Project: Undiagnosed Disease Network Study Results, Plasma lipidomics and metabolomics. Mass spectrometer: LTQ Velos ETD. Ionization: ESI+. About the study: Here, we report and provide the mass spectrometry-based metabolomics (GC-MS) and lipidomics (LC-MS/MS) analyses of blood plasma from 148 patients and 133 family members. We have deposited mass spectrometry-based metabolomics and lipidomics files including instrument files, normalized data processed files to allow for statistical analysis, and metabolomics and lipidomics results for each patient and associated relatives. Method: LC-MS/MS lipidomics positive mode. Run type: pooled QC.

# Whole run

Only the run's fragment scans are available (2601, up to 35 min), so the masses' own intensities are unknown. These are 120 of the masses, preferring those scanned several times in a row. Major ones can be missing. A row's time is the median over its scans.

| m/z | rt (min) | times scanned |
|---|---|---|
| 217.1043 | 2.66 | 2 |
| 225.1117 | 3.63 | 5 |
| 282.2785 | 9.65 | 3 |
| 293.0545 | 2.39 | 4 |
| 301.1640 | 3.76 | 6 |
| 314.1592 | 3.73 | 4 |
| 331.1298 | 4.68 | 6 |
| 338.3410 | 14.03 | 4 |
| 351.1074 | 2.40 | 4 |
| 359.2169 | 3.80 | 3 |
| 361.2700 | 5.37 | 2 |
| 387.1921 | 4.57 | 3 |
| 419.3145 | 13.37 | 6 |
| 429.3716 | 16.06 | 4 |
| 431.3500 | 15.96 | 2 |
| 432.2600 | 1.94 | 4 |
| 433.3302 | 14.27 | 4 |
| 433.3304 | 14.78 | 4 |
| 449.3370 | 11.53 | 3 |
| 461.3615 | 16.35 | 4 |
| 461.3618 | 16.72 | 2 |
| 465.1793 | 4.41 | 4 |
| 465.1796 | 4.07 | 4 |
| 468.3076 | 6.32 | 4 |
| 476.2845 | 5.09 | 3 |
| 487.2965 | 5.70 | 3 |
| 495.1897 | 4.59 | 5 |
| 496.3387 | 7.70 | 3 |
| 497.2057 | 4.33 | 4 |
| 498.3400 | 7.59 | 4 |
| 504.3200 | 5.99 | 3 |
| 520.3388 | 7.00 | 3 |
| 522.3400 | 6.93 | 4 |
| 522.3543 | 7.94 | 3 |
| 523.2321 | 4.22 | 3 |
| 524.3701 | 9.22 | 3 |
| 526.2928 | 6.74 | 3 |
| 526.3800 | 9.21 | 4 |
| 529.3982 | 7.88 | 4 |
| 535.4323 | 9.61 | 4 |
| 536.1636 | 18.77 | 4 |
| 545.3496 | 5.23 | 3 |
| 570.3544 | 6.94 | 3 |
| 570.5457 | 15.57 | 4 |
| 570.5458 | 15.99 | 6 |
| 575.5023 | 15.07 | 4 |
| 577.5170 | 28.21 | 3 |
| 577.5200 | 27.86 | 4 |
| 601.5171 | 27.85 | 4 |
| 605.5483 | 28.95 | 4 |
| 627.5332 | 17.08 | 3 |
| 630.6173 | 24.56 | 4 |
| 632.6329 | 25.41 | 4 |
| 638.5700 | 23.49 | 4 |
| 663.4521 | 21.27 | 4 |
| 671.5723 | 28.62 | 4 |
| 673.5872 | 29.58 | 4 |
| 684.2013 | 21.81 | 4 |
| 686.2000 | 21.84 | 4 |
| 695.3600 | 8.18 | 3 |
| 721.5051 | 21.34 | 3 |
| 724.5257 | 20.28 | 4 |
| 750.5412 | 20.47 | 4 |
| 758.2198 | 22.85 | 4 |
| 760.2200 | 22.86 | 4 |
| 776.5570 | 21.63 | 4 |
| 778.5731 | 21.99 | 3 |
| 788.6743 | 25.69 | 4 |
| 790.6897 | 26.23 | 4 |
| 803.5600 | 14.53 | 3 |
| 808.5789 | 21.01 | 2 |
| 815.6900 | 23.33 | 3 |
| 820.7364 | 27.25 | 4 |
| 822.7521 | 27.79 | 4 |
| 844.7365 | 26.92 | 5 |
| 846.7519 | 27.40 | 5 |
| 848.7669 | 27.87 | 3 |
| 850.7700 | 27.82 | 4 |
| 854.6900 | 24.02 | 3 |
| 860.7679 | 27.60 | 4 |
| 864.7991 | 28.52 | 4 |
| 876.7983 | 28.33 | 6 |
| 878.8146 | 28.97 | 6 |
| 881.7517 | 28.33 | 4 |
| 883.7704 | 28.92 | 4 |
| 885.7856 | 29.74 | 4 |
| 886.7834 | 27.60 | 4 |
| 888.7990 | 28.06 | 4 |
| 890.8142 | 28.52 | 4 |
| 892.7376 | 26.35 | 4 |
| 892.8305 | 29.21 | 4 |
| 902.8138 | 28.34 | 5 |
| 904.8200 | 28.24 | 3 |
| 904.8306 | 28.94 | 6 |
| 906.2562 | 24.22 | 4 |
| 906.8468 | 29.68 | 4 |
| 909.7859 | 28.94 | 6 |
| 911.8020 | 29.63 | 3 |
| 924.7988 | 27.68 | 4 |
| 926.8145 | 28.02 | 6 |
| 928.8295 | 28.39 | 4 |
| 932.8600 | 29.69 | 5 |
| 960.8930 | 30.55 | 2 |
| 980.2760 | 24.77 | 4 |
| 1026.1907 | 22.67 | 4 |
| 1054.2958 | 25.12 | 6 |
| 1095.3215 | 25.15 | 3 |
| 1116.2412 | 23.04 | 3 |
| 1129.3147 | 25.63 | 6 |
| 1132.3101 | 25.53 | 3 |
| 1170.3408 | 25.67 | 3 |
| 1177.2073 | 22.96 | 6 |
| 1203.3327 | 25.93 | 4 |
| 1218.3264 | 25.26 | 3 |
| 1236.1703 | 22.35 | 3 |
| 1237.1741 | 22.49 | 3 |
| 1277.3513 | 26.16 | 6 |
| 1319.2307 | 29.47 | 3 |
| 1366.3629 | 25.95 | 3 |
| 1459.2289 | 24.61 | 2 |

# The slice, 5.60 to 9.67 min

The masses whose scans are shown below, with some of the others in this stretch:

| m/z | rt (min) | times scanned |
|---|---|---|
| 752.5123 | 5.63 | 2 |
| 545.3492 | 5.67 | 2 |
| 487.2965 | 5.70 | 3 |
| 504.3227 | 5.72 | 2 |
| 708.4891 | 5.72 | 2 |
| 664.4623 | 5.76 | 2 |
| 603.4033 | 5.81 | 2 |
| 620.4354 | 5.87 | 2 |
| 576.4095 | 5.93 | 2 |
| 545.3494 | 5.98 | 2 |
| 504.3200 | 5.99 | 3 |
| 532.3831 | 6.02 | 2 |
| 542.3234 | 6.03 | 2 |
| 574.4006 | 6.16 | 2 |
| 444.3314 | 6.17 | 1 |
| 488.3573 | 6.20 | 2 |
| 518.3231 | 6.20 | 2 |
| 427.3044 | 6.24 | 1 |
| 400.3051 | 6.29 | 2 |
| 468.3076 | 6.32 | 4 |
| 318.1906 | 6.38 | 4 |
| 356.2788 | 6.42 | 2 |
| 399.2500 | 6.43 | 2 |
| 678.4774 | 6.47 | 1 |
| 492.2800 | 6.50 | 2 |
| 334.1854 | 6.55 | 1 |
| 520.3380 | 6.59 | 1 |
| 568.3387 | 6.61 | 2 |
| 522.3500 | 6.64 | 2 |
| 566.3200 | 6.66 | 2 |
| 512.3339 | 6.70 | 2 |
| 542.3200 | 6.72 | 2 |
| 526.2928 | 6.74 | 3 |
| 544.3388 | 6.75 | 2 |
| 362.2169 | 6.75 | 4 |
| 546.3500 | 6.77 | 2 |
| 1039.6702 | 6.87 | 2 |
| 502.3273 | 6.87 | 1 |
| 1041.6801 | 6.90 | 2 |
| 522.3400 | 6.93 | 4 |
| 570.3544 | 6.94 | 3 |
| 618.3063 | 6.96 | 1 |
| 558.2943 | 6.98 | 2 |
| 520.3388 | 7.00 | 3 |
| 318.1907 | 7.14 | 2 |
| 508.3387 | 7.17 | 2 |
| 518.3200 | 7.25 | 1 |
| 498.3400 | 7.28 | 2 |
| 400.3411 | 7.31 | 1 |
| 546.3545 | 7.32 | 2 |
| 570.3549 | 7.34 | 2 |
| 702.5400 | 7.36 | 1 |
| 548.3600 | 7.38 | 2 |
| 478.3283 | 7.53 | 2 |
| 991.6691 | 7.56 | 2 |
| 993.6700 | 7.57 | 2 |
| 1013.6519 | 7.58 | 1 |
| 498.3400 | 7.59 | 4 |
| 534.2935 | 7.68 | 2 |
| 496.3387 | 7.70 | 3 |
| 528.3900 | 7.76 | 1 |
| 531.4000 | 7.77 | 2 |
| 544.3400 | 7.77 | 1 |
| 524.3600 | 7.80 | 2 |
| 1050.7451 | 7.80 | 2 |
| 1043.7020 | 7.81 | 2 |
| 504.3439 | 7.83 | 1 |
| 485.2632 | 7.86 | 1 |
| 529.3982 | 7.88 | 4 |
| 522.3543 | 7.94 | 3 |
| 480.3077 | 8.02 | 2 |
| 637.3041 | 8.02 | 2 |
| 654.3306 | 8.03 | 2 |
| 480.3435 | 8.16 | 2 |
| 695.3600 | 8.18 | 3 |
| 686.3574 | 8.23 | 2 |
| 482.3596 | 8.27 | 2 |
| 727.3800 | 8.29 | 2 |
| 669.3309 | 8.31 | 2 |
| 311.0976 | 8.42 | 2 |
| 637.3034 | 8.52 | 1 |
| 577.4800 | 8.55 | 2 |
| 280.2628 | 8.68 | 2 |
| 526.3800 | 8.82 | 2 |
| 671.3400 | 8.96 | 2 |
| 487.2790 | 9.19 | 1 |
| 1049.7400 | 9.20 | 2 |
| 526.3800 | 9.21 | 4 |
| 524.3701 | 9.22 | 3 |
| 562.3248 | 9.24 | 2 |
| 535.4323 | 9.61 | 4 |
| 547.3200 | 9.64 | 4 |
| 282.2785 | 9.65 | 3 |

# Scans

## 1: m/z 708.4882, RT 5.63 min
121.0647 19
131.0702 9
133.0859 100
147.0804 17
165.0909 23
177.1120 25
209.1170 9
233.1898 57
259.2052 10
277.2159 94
Likely formula C36H66O12 ([M+NH4]+, ion C36H70NO12+). Estimated probability 0.90.
Assigned peaks:
- 277.2159 = C18H29O2+
- 259.2052 = C18H27O+
- 233.1898 = C16H25O+
- 209.1170 = C12H17O3+
- 177.1120 = C8H17O4+
- 165.0909 = C10H13O2+
- 147.0804 = C10H11O+
- 133.0859 = C6H13O3+
- 131.0702 = C6H11O3+
- 121.0647 = C8H9O+
Candidates for C36H66O12 [M+NH4]+, with the chance of each:
- Octoxynol-11, CC(C)(C)CC(C)(C)c1ccc(OCCOCCOCCOCCOCCOCCOCCOCCOCCOCCOCCO)cc1 44%
- CCCCCCCCc1ccc(OCCOCCOCCOCCOCCOCCOCCOCCOCCOCCOCCO)cc1 20%
- other 36%

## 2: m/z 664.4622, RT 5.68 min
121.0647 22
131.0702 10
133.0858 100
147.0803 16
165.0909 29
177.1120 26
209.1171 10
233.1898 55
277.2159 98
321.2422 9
Likely formula C34H62O11 ([M+NH4]+, ion C34H66NO11+). Estimated probability 0.97.
Assigned peaks:
- 321.2422 = C20H33O3+
- 277.2159 = C18H29O2+
- 233.1898 = C16H25O+
- 209.1171 = C12H17O3+
- 177.1120 = C8H17O4+
- 165.0909 = C10H13O2+
- 147.0803 = C10H11O+
- 133.0858 = C6H13O3+
- 131.0702 = C6H11O3+
- 121.0647 = C8H9O+
Candidates for C34H62O11 [M+NH4]+, with the chance of each:
- Oxtoxynol-10, CC(C)(C)CC(C)(C)c1ccc(OCCOCCOCCOCCOCCOCCOCCOCCOCCOCCO)cc1 47%
- CCCCCCCCc1ccc(OCCOCCOCCOCCOCCOCCOCCOCCOCCOCCO)cc1 9%
- CCCCCC(C)(C)c1ccc(OCCOCCOCCOCCOCCOCCOCCOCCOCCOCCO)cc1 3%
- other 41%

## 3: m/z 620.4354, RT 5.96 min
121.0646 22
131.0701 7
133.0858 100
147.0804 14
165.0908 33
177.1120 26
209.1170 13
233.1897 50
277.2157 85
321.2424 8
Likely formula C32H58O10 ([M+NH4]+, ion C32H62NO10+). Estimated probability 1.00.
Assigned peaks:
- 321.2424 = C20H33O3+
- 277.2157 = C18H29O2+
- 233.1897 = C16H25O+
- 209.1170 = C12H17O3+
- 177.1120 = C8H17O4+
- 165.0908 = C10H13O2+
- 147.0804 = C10H11O+
- 133.0858 = C6H13O3+
- 131.0701 = C6H11O3+
- 121.0646 = C8H9O+
Candidates for C32H58O10 [M+NH4]+, with the chance of each:
- Igepal CA, CC(C)(C)CC(C)(C)c1ccc(OCCOCCOCCOCCOCCOCCOCCOCCOCCO)cc1 44%
- CCCCCCCCc1ccc(OCCOCCOCCOCCOCCOCCOCCOCCOCCO)cc1 14%
- other 42%

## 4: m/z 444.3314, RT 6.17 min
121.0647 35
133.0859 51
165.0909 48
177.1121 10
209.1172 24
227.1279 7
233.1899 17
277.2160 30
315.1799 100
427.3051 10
The ion is C24H46NO6+. Estimated probability 1.00.
Assigned peaks:
- 427.3051 = C24H43O6+ (loss of NH3)
- 315.1799 = C16H27O6+
- 233.1899 = C16H25O+
- 227.1279 = C12H19O4+
- 209.1172 = C12H17O3+
- 165.0909 = C10H13O2+
- 121.0647 = C8H9O+

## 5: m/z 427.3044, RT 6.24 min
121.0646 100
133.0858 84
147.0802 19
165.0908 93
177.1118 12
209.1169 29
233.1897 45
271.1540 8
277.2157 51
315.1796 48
Tentatively CC(C)(C)CC(C)(C)c1ccc(OCCOCCOCCOCCOCCO)cc1 (C24H42O6, [M+H]+). Estimated probability 0.69.
Assigned peaks:
- 315.1796 = C16H27O6+
- 277.2157 = C18H29O2+
- 271.1540 = C14H23O5+
- 233.1897 = C16H25O+
- 209.1169 = C12H17O3+
- 165.0908 = C10H13O2+
- 147.0802 = C10H11O+
- 121.0646 = C8H9O+
Candidates for C24H42O6 [M+H]+, with the chance of each:
- CC(C)(C)CC(C)(C)c1ccc(OCCOCCOCCOCCOCCO)cc1 69%
- CCCCCC(C)(C)c1ccc(OCCOCCOCCOCCOCCO)cc1 4%
- other 27%

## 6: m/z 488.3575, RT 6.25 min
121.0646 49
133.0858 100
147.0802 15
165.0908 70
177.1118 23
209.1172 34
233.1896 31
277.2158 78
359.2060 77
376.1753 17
Likely CC(C)(C)CC(C)(C)c1ccc(OCCOCCOCCOCCOCCOCCO)cc1 (C26H46O7, [M+NH4]+). Estimated probability 0.72.
Assigned peaks:
- 359.2060 = C18H31O7+ (piece *c1ccc(OCCOCCOCCOCCOCCOCCO)cc1)
- 233.1896 = C16H25O+ (piece *CCOc1ccc(C(C)(C)CC(C)(C)C)cc1)
- 209.1172 = C12H17O3+
- 165.0908 = C10H13O2+
- 147.0802 = C10H11O+
- 121.0646 = C8H9O+
Candidates for C26H46O7 [M+NH4]+, with the chance of each:
- CC(C)(C)CC(C)(C)c1ccc(OCCOCCOCCOCCOCCOCCO)cc1 72%
- other 28%

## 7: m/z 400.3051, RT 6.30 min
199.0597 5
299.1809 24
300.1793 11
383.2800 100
Tentative composition C22H42NO5+. Estimated probability 0.84.
Assigned peaks:
- 383.2800 = C22H39O5+ (loss of NH3)
- 300.1793 = C15H26NO5+
- 199.0597 = C9H11O5+

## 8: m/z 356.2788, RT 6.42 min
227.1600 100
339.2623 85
Tentative composition C20H38NO4+. A better scan would help confirm this. Some main peaks are unassigned, so the spectrum may be mixed.

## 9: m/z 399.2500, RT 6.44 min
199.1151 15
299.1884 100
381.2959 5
The ion is C18H40O7P+. A better scan would help confirm this. Some main peaks are unassigned, so the spectrum may be mixed.

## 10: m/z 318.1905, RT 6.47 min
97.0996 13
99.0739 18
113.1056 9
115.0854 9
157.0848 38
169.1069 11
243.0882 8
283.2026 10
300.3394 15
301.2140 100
The ion is C15H28NO6+. A better scan would help confirm this. Some main peaks are unassigned, so the spectrum may be mixed.

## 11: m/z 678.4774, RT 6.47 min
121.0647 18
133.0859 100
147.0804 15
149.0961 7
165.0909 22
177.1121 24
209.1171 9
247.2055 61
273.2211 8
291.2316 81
[M+NH4]+ of C35H64O11; a weak lead is CCCCCCCCCc1ccc(OCCOCCOCCOCCOCCOCCOCCOCCOCCOCCO)cc1 or something close to it. Estimated probability 0.53.
Assigned peaks:
- 291.2316 = C19H31O2+
- 273.2211 = C19H29O+
- 247.2055 = C17H27O+
- 209.1171 = C12H17O3+
- 177.1121 = C8H17O4+
- 165.0909 = C10H13O2+
- 149.0961 = C10H13O+
- 147.0804 = C10H11O+
- 133.0859 = C6H13O3+
- 121.0647 = C8H9O+
Candidates for C35H64O11 [M+NH4]+, with the chance of each:
- CCCCCCCCCc1ccc(OCCOCCOCCOCCOCCOCCOCCOCCOCCOCCO)cc1 34%
- CC(C)CC(C)CC(C)c1ccc(OCCOCCOCCOCCOCCOCCOCCOCCOCCOCCO)cc1 6%
- CCC(C)CCC(CC)c1ccc(OCCOCCOCCOCCOCCOCCOCCOCCOCCOCCO)cc1 6%
- CCCCCCC(C)(C)c1ccc(OCCOCCOCCOCCOCCOCCOCCOCCOCCOCCO)cc1 4%
- CC(C)CCCCCCc1ccc(OCCOCCOCCOCCOCCOCCOCCOCCOCCOCCO)cc1 3%
- other 47%

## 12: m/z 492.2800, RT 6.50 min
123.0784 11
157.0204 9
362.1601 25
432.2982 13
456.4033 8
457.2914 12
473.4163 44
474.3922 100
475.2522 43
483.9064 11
Tentative composition C23H42NO10+. A better scan would help confirm this.

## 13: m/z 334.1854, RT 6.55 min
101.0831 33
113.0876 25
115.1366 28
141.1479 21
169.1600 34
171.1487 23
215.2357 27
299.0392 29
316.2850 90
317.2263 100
Tentative composition C15H28NO7+. A better scan would help confirm this. Some main peaks are unassigned, so the spectrum may be mixed.

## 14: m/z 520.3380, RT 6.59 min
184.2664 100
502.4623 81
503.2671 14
Tentative composition C26H51NO7P+. Some main peaks are unassigned, so the spectrum may be mixed.

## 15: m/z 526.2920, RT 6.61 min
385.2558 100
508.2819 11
Tentative composition C30H36N7O2+. A better scan would help confirm this.

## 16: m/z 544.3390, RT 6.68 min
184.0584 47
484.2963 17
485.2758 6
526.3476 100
The ion is C28H51NO7P+. A better scan would help confirm this. Some main peaks are unassigned, so the spectrum may be mixed.

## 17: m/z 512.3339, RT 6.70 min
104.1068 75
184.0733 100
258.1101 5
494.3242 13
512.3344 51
A weak lead: LPC 16:0;O, C24H50NO8P, [M+H]+. Estimated probability 0.97.
Assigned peaks:
- 512.3344 = precursor
- 494.3242 = C24H49NO7P+ (loss of H2O)
- 258.1101 = C8H21NO6P+
- 184.0733 = C5H15NO4P+
- 104.1068 = C5H14NO+

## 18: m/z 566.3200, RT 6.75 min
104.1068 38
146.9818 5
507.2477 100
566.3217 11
Likely the lipid LPC 20:4 (C28H50NO7P, [M+Na]+). Estimated probability 0.89.
Assigned peaks:
- 566.3217 = precursor
- 507.2477 = C25H41NaO7P+ (loss of C3H9N)
- 146.9818 = C2H5NaO4P+
- 104.1068 = C5H14NO+

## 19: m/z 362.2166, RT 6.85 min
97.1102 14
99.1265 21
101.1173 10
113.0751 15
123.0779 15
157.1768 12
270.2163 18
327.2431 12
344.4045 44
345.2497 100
The ion is C17H32NO7+. A better scan would help confirm this. Some main peaks are unassigned, so the spectrum may be mixed.

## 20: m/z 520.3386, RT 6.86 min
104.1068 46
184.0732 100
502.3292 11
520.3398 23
LPC 18:2, C26H50NO7P, [M+H]+; lysophosphatidylcholine by its class-specific fragments.
Assigned peaks:
- 520.3398 = precursor
- 502.3292 = C26H49NO6P+ (loss of H2O)
- 184.0732 = C5H15NO4P+
- 104.1068 = C5H14NO+

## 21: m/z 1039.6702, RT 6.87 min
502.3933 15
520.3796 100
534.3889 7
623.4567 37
Tentative composition C52H101N2O14P2+. A better scan would help confirm this. Some main peaks are unassigned, so the spectrum may be mixed.

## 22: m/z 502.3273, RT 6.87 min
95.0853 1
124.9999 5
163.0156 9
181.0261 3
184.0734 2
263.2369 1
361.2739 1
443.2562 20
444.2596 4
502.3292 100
Likely the lipid LPC O-18:4 (C26H48NO6P, [M+H]+). Estimated probability 0.87.
Assigned peaks:
- 502.3292 = precursor
- 443.2562 = C23H40O6P+ (loss of C3H9N)
- 361.2739 = C23H37O3+
- 263.2369 = C18H31O+
- 184.0734 = C5H15NO4P+
- 181.0261 = C5H10O5P+
- 163.0156 = C5H8O4P+
- 124.9999 = C2H6O4P+
- 95.0853 = C7H11+

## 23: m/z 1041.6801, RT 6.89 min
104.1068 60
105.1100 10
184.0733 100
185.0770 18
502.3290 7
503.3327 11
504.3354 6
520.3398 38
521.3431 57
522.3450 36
Tentative composition C52H101N2O14P2+. What was isolated is the M+2 isotope of that ion. Estimated probability 0.62.

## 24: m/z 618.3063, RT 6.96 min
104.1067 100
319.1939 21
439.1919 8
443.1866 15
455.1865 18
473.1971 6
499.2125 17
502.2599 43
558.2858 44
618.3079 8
Losses from the precursor: C2H4O2 to 558.2858. Small ions: 104.1067 C5H14NO+. No formula scored well. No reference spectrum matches.

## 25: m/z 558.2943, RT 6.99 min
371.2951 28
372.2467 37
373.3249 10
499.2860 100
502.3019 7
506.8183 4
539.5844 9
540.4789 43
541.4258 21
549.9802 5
Elutes with scan 20, and the two masses fit one molecule, C26H50NO7P, as [M+H]+ there and [M+K]+ here. The ion is then C26H50KNO7P+.

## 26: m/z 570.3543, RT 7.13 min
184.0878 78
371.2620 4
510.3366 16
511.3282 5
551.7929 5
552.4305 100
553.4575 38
Tentative composition C30H53NO7P+. A better scan would help confirm this. Some main peaks are unassigned, so the spectrum may be mixed.

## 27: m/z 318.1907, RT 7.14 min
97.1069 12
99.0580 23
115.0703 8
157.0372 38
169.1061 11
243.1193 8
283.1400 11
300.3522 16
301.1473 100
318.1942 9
The ion is C15H28NO6+. A better scan would help confirm this. Some main peaks are unassigned, so the spectrum may be mixed.

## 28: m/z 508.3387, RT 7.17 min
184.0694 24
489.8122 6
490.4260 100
Tentative composition C25H51NO7P+. Some main peaks are unassigned, so the spectrum may be mixed.

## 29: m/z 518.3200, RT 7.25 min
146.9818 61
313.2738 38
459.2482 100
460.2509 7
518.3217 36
A weak lead: LPC 16:0, C24H50NO7P, [M+Na]+. Estimated probability 0.64.
Assigned peaks:
- 518.3217 = precursor
- 459.2482 = C21H41NaO7P+ (loss of C3H9N)
- 313.2738 = C19H37O3+
- 146.9818 = C2H5NaO4P+

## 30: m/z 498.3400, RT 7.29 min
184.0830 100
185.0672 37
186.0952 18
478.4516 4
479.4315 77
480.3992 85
Tentative composition C27H48NO7+. A better scan would help confirm this. Some main peaks are unassigned, so the spectrum may be mixed.

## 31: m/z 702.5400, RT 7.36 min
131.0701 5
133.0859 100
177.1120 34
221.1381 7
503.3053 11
Small ions: 133.0859 C6H13O3+. Tentative formulas, best first: C39H77NO7P+ 0.66. If right, neutral C39H76NO7P, [M+H]+. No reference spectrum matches.

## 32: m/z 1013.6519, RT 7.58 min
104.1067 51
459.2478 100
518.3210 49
The ion is C48H100N2NaO14P2+. Estimated probability 0.99. Class: Glycerophospholipids.
Assigned peaks:
- 104.1067 = C5H14NO+

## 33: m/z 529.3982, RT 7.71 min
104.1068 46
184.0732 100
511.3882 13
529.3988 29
Precursor ion composition C32H53N2O4+; no structure assigned.
Assigned peaks:
- 529.3988 = precursor
- 511.3882 = C32H51N2O3+ (loss of H2O)
- 104.1068 = C5H14NO+

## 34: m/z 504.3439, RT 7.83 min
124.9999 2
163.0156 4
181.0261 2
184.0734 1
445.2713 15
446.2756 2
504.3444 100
The ion is C26H51NO6P+. Estimated probability 0.98.
Assigned peaks:
- 504.3444 = precursor
- 445.2713 = C23H42O6P+ (loss of C3H9N)
- 184.0734 = C5H15NO4P+
- 181.0261 = C5H10O5P+
- 163.0156 = C5H8O4P+
- 124.9999 = C2H6O4P+

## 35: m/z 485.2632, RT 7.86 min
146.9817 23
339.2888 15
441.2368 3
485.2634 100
Likely formula C23H43O7P ([M+Na]+, ion C23H43NaO7P+). Estimated probability 0.95. Class: Glycerophospholipids.
Assigned peaks:
- 485.2634 = precursor
- 441.2368 = C21H39NaO6P+ (loss of C2H4O)
- 339.2888 = C21H39O3+
- 146.9817 = C2H5NaO4P+
Candidates for C23H43O7P [M+Na]+, with the chance of each:
- CCCCCCCCC=CCCCCCCCC(=O)OCC(O)COP1(=O)OCCO1 (in silico) 17%
- C=COP(=O)(O)OCC(O)COC(=O)CCCCCCCC=CCCCCCCCC (in silico) 3%
- other 80%

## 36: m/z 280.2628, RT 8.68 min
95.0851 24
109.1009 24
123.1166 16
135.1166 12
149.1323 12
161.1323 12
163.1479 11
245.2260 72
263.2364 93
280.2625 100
Likely the lipid FA 18:2 amide (C18H33NO, [M+H]+). Estimated probability 0.79.
Assigned peaks:
- 280.2625 = precursor
- 263.2364 = C18H31O+ (loss of NH3)
- 245.2260 = C18H29+ (loss of H2O + NH3)
- 163.1479 = C12H19+
- 149.1323 = C11H17+
- 135.1166 = C10H15+
- 123.1166 = C9H15+
- 109.1009 = C8H13+
- 95.0851 = C7H11+

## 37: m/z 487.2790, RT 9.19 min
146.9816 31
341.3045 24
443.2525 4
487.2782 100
Likely formula C23H45O7P ([M+Na]+, ion C23H45NaO7P+). Estimated probability 0.90. Class: Glycerophospholipids.
Assigned peaks:
- 487.2782 = precursor
- 443.2525 = C21H41NaO6P+ (loss of C2H4O)
- 341.3045 = C21H41O3+
- 146.9816 = C2H5NaO4P+
Candidates for C23H45O7P [M+Na]+, with the chance of each:
- CCCCCCCCCCCCCCCCCC(=O)OCC(O)COP1(=O)OCCO1 (in silico) 19%
- other 81%

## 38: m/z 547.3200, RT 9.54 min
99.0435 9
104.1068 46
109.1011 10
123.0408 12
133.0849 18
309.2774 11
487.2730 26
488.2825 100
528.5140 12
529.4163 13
Small ions: 109.1011 C8H13+, 104.1068 C5H14NO+. No formula scored well. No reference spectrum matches.

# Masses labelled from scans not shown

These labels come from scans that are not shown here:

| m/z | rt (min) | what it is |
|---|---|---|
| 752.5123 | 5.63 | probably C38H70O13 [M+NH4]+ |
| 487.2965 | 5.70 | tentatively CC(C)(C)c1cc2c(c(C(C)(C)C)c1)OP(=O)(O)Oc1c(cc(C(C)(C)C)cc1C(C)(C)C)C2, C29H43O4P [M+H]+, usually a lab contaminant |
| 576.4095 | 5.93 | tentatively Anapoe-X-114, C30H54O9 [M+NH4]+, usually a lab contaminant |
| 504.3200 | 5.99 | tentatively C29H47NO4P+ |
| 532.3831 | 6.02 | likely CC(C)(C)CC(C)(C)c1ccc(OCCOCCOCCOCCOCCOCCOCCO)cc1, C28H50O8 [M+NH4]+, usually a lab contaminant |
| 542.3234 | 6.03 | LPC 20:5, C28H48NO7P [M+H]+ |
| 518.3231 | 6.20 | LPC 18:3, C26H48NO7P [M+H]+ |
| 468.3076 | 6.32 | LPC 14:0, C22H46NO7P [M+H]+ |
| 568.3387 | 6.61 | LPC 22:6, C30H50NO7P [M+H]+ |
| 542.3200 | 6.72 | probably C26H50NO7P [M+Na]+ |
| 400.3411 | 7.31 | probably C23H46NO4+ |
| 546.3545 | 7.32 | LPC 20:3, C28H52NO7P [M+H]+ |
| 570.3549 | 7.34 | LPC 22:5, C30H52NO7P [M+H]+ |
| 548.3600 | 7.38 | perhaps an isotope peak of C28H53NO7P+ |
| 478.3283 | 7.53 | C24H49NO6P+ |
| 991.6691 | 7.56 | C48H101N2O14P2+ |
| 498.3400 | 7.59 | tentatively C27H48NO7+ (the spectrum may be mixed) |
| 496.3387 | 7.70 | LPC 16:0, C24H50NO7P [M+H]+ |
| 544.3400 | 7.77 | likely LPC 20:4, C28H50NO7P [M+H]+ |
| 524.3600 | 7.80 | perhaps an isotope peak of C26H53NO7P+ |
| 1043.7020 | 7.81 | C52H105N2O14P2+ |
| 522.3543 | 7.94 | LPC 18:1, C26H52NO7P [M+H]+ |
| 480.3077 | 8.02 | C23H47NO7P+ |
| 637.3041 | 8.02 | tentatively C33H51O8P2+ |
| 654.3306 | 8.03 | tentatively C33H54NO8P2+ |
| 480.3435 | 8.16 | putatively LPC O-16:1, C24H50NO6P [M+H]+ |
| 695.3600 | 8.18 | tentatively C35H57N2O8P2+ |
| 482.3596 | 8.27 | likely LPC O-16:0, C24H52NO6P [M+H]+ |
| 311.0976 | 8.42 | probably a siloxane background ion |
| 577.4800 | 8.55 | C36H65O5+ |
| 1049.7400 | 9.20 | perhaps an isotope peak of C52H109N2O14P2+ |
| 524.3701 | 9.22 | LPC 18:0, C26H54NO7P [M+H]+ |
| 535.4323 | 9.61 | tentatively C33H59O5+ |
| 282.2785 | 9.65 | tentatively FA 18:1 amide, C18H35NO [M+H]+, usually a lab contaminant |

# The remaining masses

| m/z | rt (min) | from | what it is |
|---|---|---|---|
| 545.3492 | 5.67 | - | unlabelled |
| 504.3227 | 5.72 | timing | probably [M+NH4]+ of the molecule that gives 487.2965 (C29H43O4P), usually a lab contaminant |
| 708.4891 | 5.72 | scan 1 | probably C36H66O12 [M+NH4]+, in a PEG-type series, so probably a contaminant |
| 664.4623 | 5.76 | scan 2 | probably C34H62O11 [M+NH4]+, in a PEG-type series, so probably a contaminant |
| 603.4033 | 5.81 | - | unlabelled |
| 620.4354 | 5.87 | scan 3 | probably C32H58O10 [M+NH4]+, in a PEG-type series, so probably a contaminant |
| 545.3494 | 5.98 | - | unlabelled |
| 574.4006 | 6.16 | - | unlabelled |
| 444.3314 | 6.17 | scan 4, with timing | probably [M+NH4]+ of the molecule that gives 427.3044 (tentatively CC(C)(C)CC(C)(C)c1ccc(OCCOCCOCCOCCOCCO)cc1), usually a lab contaminant |
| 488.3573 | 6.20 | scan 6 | likely CC(C)(C)CC(C)(C)c1ccc(OCCOCCOCCOCCOCCOCCO)cc1, C26H46O7 [M+NH4]+, usually a lab contaminant |
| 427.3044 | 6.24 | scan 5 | tentatively CC(C)(C)CC(C)(C)c1ccc(OCCOCCOCCOCCOCCO)cc1, C24H42O6 [M+H]+, usually a lab contaminant |
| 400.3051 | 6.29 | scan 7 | tentatively C22H42NO5+, in a PEG-type series, so probably a contaminant |
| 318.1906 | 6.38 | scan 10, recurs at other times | probably C15H28NO6+ (the spectrum may be mixed) (perhaps background, or a peak's tail) |
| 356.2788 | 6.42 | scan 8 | tentatively C20H38NO4+ (the spectrum may be mixed), in a PEG-type series, so probably a contaminant |
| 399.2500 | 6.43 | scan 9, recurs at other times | probably C18H40O7P+ (the spectrum may be mixed) (perhaps background, or a peak's tail) |
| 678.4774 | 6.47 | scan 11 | tentatively CCCCCCCCCc1ccc(OCCOCCOCCOCCOCCOCCOCCOCCOCCOCCO)cc1 or an isomer, C35H64O11 [M+NH4]+, usually a lab contaminant |
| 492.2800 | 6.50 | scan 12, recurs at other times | tentatively C23H42NO10+ (perhaps background, or a peak's tail) |
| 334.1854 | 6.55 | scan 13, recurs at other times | tentatively C15H28NO7+ (the spectrum may be mixed) (perhaps background, or a peak's tail) |
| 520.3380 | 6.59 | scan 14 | tentatively C26H51NO7P+ (the spectrum may be mixed) |
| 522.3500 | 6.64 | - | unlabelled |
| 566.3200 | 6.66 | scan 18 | likely LPC 20:4, C28H50NO7P [M+Na]+ |
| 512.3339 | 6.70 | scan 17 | tentatively LPC 16:0;O, C24H50NO8P [M+H]+ |
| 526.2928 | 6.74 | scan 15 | tentatively C30H36N7O2+ |
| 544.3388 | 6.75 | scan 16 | probably C28H51NO7P+ (the spectrum may be mixed) |
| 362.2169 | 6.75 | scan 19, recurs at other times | probably C17H32NO7+ (the spectrum may be mixed) (perhaps background, or a peak's tail) |
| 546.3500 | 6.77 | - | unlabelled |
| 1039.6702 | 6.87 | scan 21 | tentatively C52H101N2O14P2+ (the spectrum may be mixed) |
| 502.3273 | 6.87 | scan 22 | likely LPC O-18:4, C26H48NO6P [M+H]+ |
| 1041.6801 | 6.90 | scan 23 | perhaps an isotope peak of C52H101N2O14P2+ |
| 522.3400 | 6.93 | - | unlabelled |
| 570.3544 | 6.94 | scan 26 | tentatively C30H53NO7P+ (the spectrum may be mixed) |
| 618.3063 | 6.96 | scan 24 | unlabelled |
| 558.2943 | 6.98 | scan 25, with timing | probably [M+K]+ of the molecule that gives 520.3388 (LPC 18:2) |
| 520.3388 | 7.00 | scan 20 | LPC 18:2, C26H50NO7P [M+H]+ |
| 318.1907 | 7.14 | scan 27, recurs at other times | probably C15H28NO6+ (the spectrum may be mixed) (perhaps background, or a peak's tail) |
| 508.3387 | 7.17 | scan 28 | tentatively C25H51NO7P+ (the spectrum may be mixed) |
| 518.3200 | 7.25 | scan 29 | tentatively LPC 16:0, C24H50NO7P [M+Na]+ |
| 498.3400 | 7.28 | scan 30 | tentatively C27H48NO7+ (the spectrum may be mixed) |
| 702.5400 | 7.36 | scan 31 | unlabelled |
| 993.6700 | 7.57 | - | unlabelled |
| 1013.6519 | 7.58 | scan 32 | C48H100N2NaO14P2+ |
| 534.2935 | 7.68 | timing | probably [M+K]+ of the molecule that gives 496.3387 (LPC 16:0) |
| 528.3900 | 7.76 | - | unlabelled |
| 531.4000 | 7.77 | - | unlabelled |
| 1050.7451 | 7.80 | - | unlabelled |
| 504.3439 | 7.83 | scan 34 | C26H51NO6P+ |
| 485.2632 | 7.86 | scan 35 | probably C23H43O7P [M+Na]+ |
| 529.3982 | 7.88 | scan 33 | C32H53N2O4+ |
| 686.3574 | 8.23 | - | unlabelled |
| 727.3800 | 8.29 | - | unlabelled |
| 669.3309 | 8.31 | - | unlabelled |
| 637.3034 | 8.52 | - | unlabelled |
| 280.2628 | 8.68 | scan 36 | likely FA 18:2 amide, C18H33NO [M+H]+ |
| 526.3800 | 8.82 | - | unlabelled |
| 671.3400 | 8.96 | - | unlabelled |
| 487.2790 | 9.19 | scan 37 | probably C23H45O7P [M+Na]+ |
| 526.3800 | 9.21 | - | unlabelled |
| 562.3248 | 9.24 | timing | probably [M+K]+ of the molecule that gives 524.3701 (LPC 18:0) |
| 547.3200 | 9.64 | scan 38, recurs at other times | unlabelled (perhaps background, or a peak's tail) |

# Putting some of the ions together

- At 5.70 min, 2 masses probably come from one molecule, tentatively CC(C)(C)c1cc2c(c(C(C)(C)C)c1)OP(=O)(O)Oc1c(cc(C(C)(C)C)cc1C(C)(C)C)C2 (C29H43O4P), usually a lab contaminant: 487.2965 [M+H]+ and 504.3227 [M+NH4]+.
- At 6.24 min, 2 masses probably come from one molecule, tentatively CC(C)(C)CC(C)(C)c1ccc(OCCOCCOCCOCCOCCO)cc1 (C24H42O6), usually a lab contaminant: 427.3044 [M+H]+ and 444.3314 [M+NH4]+.
- At 7.00 min, 2 masses probably come from one molecule, LPC 18:2 (C26H50NO7P): 520.3388 [M+H]+ and 558.2943 [M+K]+.
- At 7.70 min, 2 masses probably come from one molecule, LPC 16:0 (C24H50NO7P): 496.3387 [M+H]+ and 534.2935 [M+K]+.
- At 9.22 min, 2 masses probably come from one molecule, LPC 18:0 (C26H54NO7P): 524.3701 [M+H]+ and 562.3248 [M+K]+.